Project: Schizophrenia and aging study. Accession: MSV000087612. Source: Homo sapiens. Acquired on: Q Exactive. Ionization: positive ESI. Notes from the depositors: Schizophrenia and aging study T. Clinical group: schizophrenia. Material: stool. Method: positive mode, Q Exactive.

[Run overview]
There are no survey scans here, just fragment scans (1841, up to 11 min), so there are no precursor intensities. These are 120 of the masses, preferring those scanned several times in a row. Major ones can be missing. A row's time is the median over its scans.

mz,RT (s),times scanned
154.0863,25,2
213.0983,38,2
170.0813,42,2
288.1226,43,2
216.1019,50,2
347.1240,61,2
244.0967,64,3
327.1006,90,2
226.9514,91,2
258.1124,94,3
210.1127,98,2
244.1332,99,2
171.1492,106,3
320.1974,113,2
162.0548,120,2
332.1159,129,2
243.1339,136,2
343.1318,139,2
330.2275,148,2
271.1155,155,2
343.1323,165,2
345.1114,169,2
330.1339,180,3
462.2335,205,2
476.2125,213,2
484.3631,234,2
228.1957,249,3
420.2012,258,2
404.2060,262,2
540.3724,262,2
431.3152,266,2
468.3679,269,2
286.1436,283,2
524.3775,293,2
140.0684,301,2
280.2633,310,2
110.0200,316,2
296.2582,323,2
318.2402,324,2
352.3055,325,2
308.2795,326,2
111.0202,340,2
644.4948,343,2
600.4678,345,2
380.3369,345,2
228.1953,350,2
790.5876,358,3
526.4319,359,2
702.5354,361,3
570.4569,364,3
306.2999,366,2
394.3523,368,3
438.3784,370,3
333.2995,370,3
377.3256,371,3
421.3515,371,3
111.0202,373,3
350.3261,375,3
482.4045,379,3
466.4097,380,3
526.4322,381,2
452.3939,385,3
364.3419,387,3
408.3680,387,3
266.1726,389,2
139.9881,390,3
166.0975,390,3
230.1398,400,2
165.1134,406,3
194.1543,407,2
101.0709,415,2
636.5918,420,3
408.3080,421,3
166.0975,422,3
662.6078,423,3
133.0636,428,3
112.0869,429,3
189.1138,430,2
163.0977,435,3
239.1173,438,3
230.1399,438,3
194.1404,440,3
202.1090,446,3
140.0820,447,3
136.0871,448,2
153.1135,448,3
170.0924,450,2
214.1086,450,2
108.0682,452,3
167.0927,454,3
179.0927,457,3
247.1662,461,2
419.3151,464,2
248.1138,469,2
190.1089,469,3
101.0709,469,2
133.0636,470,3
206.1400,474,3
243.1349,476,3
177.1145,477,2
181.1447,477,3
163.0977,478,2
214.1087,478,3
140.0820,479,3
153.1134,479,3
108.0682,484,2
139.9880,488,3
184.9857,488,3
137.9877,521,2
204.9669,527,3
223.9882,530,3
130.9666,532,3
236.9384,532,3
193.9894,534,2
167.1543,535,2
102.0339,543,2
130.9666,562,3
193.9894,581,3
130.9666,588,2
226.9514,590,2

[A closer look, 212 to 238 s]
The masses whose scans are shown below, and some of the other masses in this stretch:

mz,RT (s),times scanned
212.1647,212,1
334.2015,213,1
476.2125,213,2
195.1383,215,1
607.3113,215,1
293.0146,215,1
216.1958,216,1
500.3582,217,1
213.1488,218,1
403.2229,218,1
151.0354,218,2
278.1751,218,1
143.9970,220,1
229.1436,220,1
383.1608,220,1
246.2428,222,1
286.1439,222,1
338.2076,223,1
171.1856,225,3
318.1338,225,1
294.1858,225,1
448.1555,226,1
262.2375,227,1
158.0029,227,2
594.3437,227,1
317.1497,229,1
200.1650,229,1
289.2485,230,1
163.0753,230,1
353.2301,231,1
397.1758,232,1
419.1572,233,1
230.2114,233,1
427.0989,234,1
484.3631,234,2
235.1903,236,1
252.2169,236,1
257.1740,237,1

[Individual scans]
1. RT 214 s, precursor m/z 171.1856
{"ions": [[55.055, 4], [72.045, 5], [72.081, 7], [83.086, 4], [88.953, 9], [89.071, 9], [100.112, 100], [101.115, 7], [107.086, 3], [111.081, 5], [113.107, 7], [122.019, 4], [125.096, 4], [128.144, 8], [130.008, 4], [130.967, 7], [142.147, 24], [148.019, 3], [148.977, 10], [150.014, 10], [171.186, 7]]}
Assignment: Likely formula C10H22N2 ([M+H]+, ion C10H23N2+).
Ranked candidates for C10H22N2 [M+H]+:
N,N,N',N'-tetraethylethene-1,2-diamine, CCN(C=CN(CC)CC)CC, p=0.17
none of these, p=0.83
Peak assignments:
72.081 C4H10N+ loss of C6H13N
83.086 C6H11+ loss of C4H12N2
100.112 C6H14N+ loss of C4H9N
113.107 C6H13N2+ loss of C4H10
128.144 C8H18N+ loss of C2H5N
171.186 C10H23N2+ precursor

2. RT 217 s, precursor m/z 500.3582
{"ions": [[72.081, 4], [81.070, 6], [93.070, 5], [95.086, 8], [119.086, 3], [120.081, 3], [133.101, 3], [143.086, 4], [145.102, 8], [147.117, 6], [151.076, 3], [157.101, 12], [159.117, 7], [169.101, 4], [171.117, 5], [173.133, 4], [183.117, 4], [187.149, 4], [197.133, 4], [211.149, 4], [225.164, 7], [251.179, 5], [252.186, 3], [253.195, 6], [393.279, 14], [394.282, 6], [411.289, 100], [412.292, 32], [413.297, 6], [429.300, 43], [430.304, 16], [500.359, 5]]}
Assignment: Likely formula C27H46O7 ([M+NH4]+, ion C27H50NO7+).
Peak assignments:
81.070 C6H9+
93.070 C7H9+
95.086 C7H11+
145.102 C11H13+
147.117 C11H15+
157.101 C12H13+
159.117 C12H15+
169.101 C13H13+
171.117 C13H15+
173.133 C13H17+
197.133 C15H17+
211.149 C16H19+
225.164 C17H21+
251.179 C19H23+
253.195 C19H25+
411.289 C27H39O3+
429.300 C27H41O4+
500.359 C27H50NO7+ precursor

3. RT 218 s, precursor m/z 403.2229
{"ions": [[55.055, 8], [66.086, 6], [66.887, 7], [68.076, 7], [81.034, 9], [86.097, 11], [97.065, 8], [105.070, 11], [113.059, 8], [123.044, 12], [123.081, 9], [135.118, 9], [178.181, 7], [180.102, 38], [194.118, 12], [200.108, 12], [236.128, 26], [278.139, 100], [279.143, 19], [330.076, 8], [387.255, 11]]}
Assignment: Ion formula probably C22H31N2O5+.
Peak assignments:
55.055 C4H7+
81.034 C5H5O+
86.097 C5H12N+
97.065 C6H9O+
105.070 C8H9+
113.059 C6H9O2+
123.044 C7H7O2+
123.081 C8H11O+
135.118 C10H15+
180.102 C10H14NO2+
194.118 C11H16NO2+
200.108 C13H14NO+
236.128 C13H18NO3+ loss of C9H13NO2
278.139 C15H20NO4+ loss of C7H11NO

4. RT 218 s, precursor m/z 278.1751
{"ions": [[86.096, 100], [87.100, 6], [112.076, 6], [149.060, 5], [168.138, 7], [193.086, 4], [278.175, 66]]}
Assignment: Ion formula C16H24NO3+; adduct and structure open.
Peak assignments:
86.096 C5H12N+ loss of C11H12O3
112.076 C6H10NO+ loss of C10H14O2
149.060 C9H9O2+ loss of C7H15NO
168.138 C10H18NO+ loss of C6H6O2
193.086 C11H13O3+ loss of C5H11N
278.175 C16H24NO3+ precursor

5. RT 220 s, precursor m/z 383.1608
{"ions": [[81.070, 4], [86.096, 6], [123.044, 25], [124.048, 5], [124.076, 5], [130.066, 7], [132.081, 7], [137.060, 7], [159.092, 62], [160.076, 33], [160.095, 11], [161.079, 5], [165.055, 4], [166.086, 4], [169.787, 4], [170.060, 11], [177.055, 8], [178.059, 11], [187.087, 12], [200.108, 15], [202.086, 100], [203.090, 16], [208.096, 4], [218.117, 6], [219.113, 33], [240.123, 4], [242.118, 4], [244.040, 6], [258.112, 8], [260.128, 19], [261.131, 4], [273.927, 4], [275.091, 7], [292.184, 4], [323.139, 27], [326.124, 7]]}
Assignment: Likely formula C21H22N2O5 ([M+H]+, ion C21H23N2O5+).
Ranked candidates for C21H22N2O5 [M+H]+:
COC(=O)C(Cc1c[nH]c2ccccc12)NC(=O)CCc1ccc(O)c(O)c1, p=0.45
none of these, p=0.55
Peak assignments:
86.096 C5H12N+
123.044 C7H7O2+
124.076 C7H10NO+
130.066 C9H8N+
132.081 C9H10N+
137.060 C8H9O2+
159.092 C10H11N2+
160.076 C10H10NO+
165.055 C9H9O3+
170.060 C11H8NO+
177.055 C10H9O3+
187.087 C11H11N2O+ loss of C10H12O4
200.108 C13H14NO+ loss of C8H9NO4
202.086 C12H12NO2+ loss of C9H11NO3
218.117 C13H16NO2+ loss of C8H7NO3
219.113 C12H15N2O2+ loss of C9H8O3
242.118 C15H16NO2+ loss of C6H7NO3
258.112 C15H16NO3+ loss of C6H7NO2
260.128 C15H18NO3+ loss of C6H5NO2
275.091 C15H15O5+ loss of C6H8N2
323.139 C19H19N2O3+ loss of C2H4O2

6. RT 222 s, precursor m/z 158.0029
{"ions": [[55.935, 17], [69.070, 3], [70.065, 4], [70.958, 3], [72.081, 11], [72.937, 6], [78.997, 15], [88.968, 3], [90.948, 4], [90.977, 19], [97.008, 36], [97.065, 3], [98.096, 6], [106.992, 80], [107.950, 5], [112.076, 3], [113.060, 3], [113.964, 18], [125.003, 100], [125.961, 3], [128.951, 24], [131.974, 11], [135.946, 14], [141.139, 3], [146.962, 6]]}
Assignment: Not annotated.

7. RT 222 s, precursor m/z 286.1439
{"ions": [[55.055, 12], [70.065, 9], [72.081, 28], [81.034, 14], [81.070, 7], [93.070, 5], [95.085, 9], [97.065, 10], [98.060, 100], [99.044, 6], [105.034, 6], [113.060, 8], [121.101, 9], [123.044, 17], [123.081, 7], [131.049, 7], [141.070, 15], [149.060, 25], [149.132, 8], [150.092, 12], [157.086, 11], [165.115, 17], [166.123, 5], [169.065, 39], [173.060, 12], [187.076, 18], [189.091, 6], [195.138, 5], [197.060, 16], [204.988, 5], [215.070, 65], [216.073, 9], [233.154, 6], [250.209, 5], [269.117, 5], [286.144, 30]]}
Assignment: Likely formula C17H19NO3 ([M+H]+, ion C17H20NO3+).
Ranked candidates for C17H19NO3 [M+H]+:
O=C(C=CC=CC=Cc1ccc(O)c(O)c1)N1CCCC1 (in silico), p=0.17
none of these, p=0.83
Peak assignments:
55.055 C4H7+
70.065 C4H8N+
72.081 C4H10N+
81.034 C5H5O+
81.070 C6H9+
93.070 C7H9+ loss of C10H11NO3
95.085 C7H11+ loss of C10H9NO3
97.065 C6H9O+ loss of C11H11NO2
98.060 C5H8NO+ loss of C12H12O2
99.044 C5H7O2+ loss of C12H13NO
105.034 C7H5O+ loss of C10H15NO2
113.060 C6H9O2+ loss of C11H11NO
121.101 C9H13+ loss of C8H7NO3
123.044 C7H7O2+ loss of C10H13NO
123.081 C8H11O+ loss of C9H9NO2
131.049 C9H7O+ loss of C8H13NO2
141.070 C11H9+ loss of C6H11NO3
149.060 C9H9O2+ loss of C8H11NO
149.132 C11H17+ loss of C6H3NO3
150.092 C9H12NO+ loss of C8H8O2
157.086 C8H13O3+ loss of C9H7N
165.115 C10H15NO+•
166.123 C10H16NO+ loss of C7H4O2
169.065 C12H9O+ loss of C5H11NO2
173.060 C11H9O2+ loss of C6H11NO
187.076 C12H11O2+ loss of C5H9NO
189.091 C12H13O2+ loss of C5H7NO
197.060 C13H9O2+ loss of C4H11NO
215.070 C13H11O3+ loss of C4H9N
269.117 C17H17O3+ loss of NH3
286.144 C17H20NO3+ precursor

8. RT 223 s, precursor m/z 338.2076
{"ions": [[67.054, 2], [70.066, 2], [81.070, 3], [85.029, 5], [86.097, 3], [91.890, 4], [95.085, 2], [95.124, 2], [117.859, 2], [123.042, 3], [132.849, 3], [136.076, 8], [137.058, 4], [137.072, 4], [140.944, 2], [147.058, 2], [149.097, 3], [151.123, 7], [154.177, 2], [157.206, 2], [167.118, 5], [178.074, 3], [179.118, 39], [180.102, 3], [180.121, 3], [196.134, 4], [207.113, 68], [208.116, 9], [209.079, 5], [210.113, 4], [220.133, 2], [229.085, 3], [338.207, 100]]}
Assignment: Low-mass fragments fit 167.118 C9H15N2O+, 151.123 C9H15N2+, 137.072 C7H9N2O+, 136.076 C8H10NO+, 86.097 C5H12N+, 85.029 C4H5O2+, 81.070 C6H9+. Formula candidates: C17H28N3O4+, score 0.35.

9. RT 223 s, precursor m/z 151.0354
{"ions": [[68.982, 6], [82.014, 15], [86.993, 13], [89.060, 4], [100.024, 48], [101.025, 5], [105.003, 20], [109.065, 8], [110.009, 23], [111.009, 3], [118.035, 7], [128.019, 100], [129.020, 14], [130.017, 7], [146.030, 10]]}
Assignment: Likely magnesium adduct ion: MgC5H7N2O2+.

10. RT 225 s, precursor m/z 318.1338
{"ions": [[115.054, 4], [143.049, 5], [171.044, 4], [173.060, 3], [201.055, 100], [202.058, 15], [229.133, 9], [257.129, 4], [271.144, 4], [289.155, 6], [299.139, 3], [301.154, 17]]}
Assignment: Ion formula C17H20NO5+; adduct and structure open.
Peak assignments:
143.049 C10H7O+ loss of C7H13NO4
171.044 C11H7O2+ loss of C6H13NO3
201.055 C12H9O3+ loss of C5H11NO2

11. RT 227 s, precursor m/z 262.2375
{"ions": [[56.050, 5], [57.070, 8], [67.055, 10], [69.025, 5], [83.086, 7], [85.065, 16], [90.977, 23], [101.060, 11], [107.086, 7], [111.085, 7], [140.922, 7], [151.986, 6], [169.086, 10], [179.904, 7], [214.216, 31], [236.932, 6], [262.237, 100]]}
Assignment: Ion formula C14H32NO3+; adduct and structure open.
Ranked candidates for C14H28O3 [M+NH4]+:
hydroxytetradecanoate, CCCCCCCCCCCC(O)CC(=O)O, p=0.13
none of these, p=0.87
Peak assignments:
56.050 C3H6N+
57.070 C4H9+
67.055 C5H7+
83.086 C6H11+
85.065 C5H9O+
101.060 C5H9O2+
107.086 C8H11+
214.216 C13H28NO+ loss of CH4O2
262.237 C14H32NO3+ precursor

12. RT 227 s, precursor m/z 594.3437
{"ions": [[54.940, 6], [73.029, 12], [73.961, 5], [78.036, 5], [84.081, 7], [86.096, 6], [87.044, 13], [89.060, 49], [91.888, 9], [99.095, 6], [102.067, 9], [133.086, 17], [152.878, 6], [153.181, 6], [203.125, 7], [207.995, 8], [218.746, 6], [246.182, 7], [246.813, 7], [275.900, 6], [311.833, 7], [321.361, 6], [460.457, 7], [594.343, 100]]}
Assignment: Low-mass fragments fit 133.086 C6H13O3+, 89.060 C4H9O2+, 87.044 C4H7O2+, 86.096 C5H12N+, 84.081 C5H10N+, 73.029 C3H5O2+. Possible markers: 133.086 (polyethylene glycol unit), 89.060 (polyethylene glycol unit).

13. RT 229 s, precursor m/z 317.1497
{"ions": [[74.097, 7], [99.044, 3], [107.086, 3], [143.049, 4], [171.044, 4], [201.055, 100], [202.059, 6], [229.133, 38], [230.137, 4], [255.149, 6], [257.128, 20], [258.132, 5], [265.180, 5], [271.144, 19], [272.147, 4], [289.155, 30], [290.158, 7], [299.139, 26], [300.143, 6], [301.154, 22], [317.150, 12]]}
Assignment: Likely formula C17H20N2O4 ([M+H]+, ion C17H21N2O4+).
Peak assignments:
74.097 C4H12N+
143.049 C10H7O+ loss of C7H14N2O3
201.055 C12H9O3+ loss of C5H12N2O
229.133 C14H17N2O+ loss of C3H4O3
255.149 C16H19N2O+ loss of CH2O3
257.128 C15H17N2O2+ loss of C2H4O2
271.144 C16H19N2O2+ loss of CH2O2
289.155 C16H21N2O3+ loss of CO
299.139 C17H19N2O3+ loss of H2O
317.150 C17H21N2O4+ precursor

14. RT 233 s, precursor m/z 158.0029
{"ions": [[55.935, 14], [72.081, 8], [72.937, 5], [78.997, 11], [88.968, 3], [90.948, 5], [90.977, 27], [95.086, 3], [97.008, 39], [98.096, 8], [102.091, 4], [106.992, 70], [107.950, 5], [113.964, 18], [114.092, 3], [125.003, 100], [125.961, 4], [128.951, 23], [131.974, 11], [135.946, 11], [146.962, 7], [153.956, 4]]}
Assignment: Unknown.

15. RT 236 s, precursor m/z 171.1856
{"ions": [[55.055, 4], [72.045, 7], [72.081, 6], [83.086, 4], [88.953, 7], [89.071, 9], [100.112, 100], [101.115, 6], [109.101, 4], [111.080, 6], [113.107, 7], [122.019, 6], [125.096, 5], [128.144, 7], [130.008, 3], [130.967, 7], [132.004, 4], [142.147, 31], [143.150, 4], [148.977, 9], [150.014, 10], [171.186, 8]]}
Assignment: Likely formula C10H22N2 ([M+H]+, ion C10H23N2+).
Ranked candidates for C10H22N2 [M+H]+:
N,N,N',N'-tetraethylethene-1,2-diamine, CCN(C=CN(CC)CC)CC, p=0.17
none of these, p=0.83
Peak assignments:
72.081 C4H10N+ loss of C6H13N
100.112 C6H14N+ loss of C4H9N
113.107 C6H13N2+ loss of C4H10
128.144 C8H18N+ loss of C2H5N
171.186 C10H23N2+ precursor

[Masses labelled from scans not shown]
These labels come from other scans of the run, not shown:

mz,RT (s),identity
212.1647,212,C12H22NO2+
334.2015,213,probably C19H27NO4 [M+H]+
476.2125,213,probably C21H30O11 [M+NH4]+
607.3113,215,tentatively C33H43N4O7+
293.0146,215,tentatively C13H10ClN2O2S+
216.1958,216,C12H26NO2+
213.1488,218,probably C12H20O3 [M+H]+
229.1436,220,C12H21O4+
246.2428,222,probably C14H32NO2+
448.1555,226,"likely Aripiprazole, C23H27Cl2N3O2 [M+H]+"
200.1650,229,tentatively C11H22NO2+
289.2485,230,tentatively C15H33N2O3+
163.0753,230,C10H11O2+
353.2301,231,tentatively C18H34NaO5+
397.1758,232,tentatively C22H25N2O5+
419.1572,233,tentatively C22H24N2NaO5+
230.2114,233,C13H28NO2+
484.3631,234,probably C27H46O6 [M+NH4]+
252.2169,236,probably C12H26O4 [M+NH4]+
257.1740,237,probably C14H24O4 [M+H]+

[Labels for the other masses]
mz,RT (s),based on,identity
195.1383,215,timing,probably [M+H-H2O]+ of the molecule that gives 213.1488 (C12H20O3)
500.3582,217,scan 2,probably C27H46O7 [M+NH4]+
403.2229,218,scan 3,tentatively C22H31N2O5+
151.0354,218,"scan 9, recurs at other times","probably a magnesium adduct ion (perhaps background, or a peak's tail)"
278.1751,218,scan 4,C16H24NO3+
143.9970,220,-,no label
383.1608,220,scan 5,probably C21H22N2O5 [M+H]+
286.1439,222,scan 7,probably C17H19NO3 [M+H]+
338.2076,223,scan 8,no label
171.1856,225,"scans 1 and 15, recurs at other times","probably C10H22N2 [M+H]+ (perhaps background, or a peak's tail)"
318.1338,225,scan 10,C17H20NO5+
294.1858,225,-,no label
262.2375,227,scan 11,C14H32NO3+
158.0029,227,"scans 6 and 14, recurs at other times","no label (perhaps background, or a peak's tail)"
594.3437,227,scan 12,no label
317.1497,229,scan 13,probably C17H20N2O4 [M+H]+
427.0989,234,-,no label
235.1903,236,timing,probably [M+H]+ of the molecule that gives 252.2169 (C12H26O4)

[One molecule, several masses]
- At 218 s, 2 masses probably come from one molecule, C12H20O3: 213.1488 [M+H]+ and 195.1383 [M+H-H2O]+.
- At 236 s, 2 masses probably come from one molecule, C12H26O4: 252.2169 [M+NH4]+ and 235.1903 [M+H]+.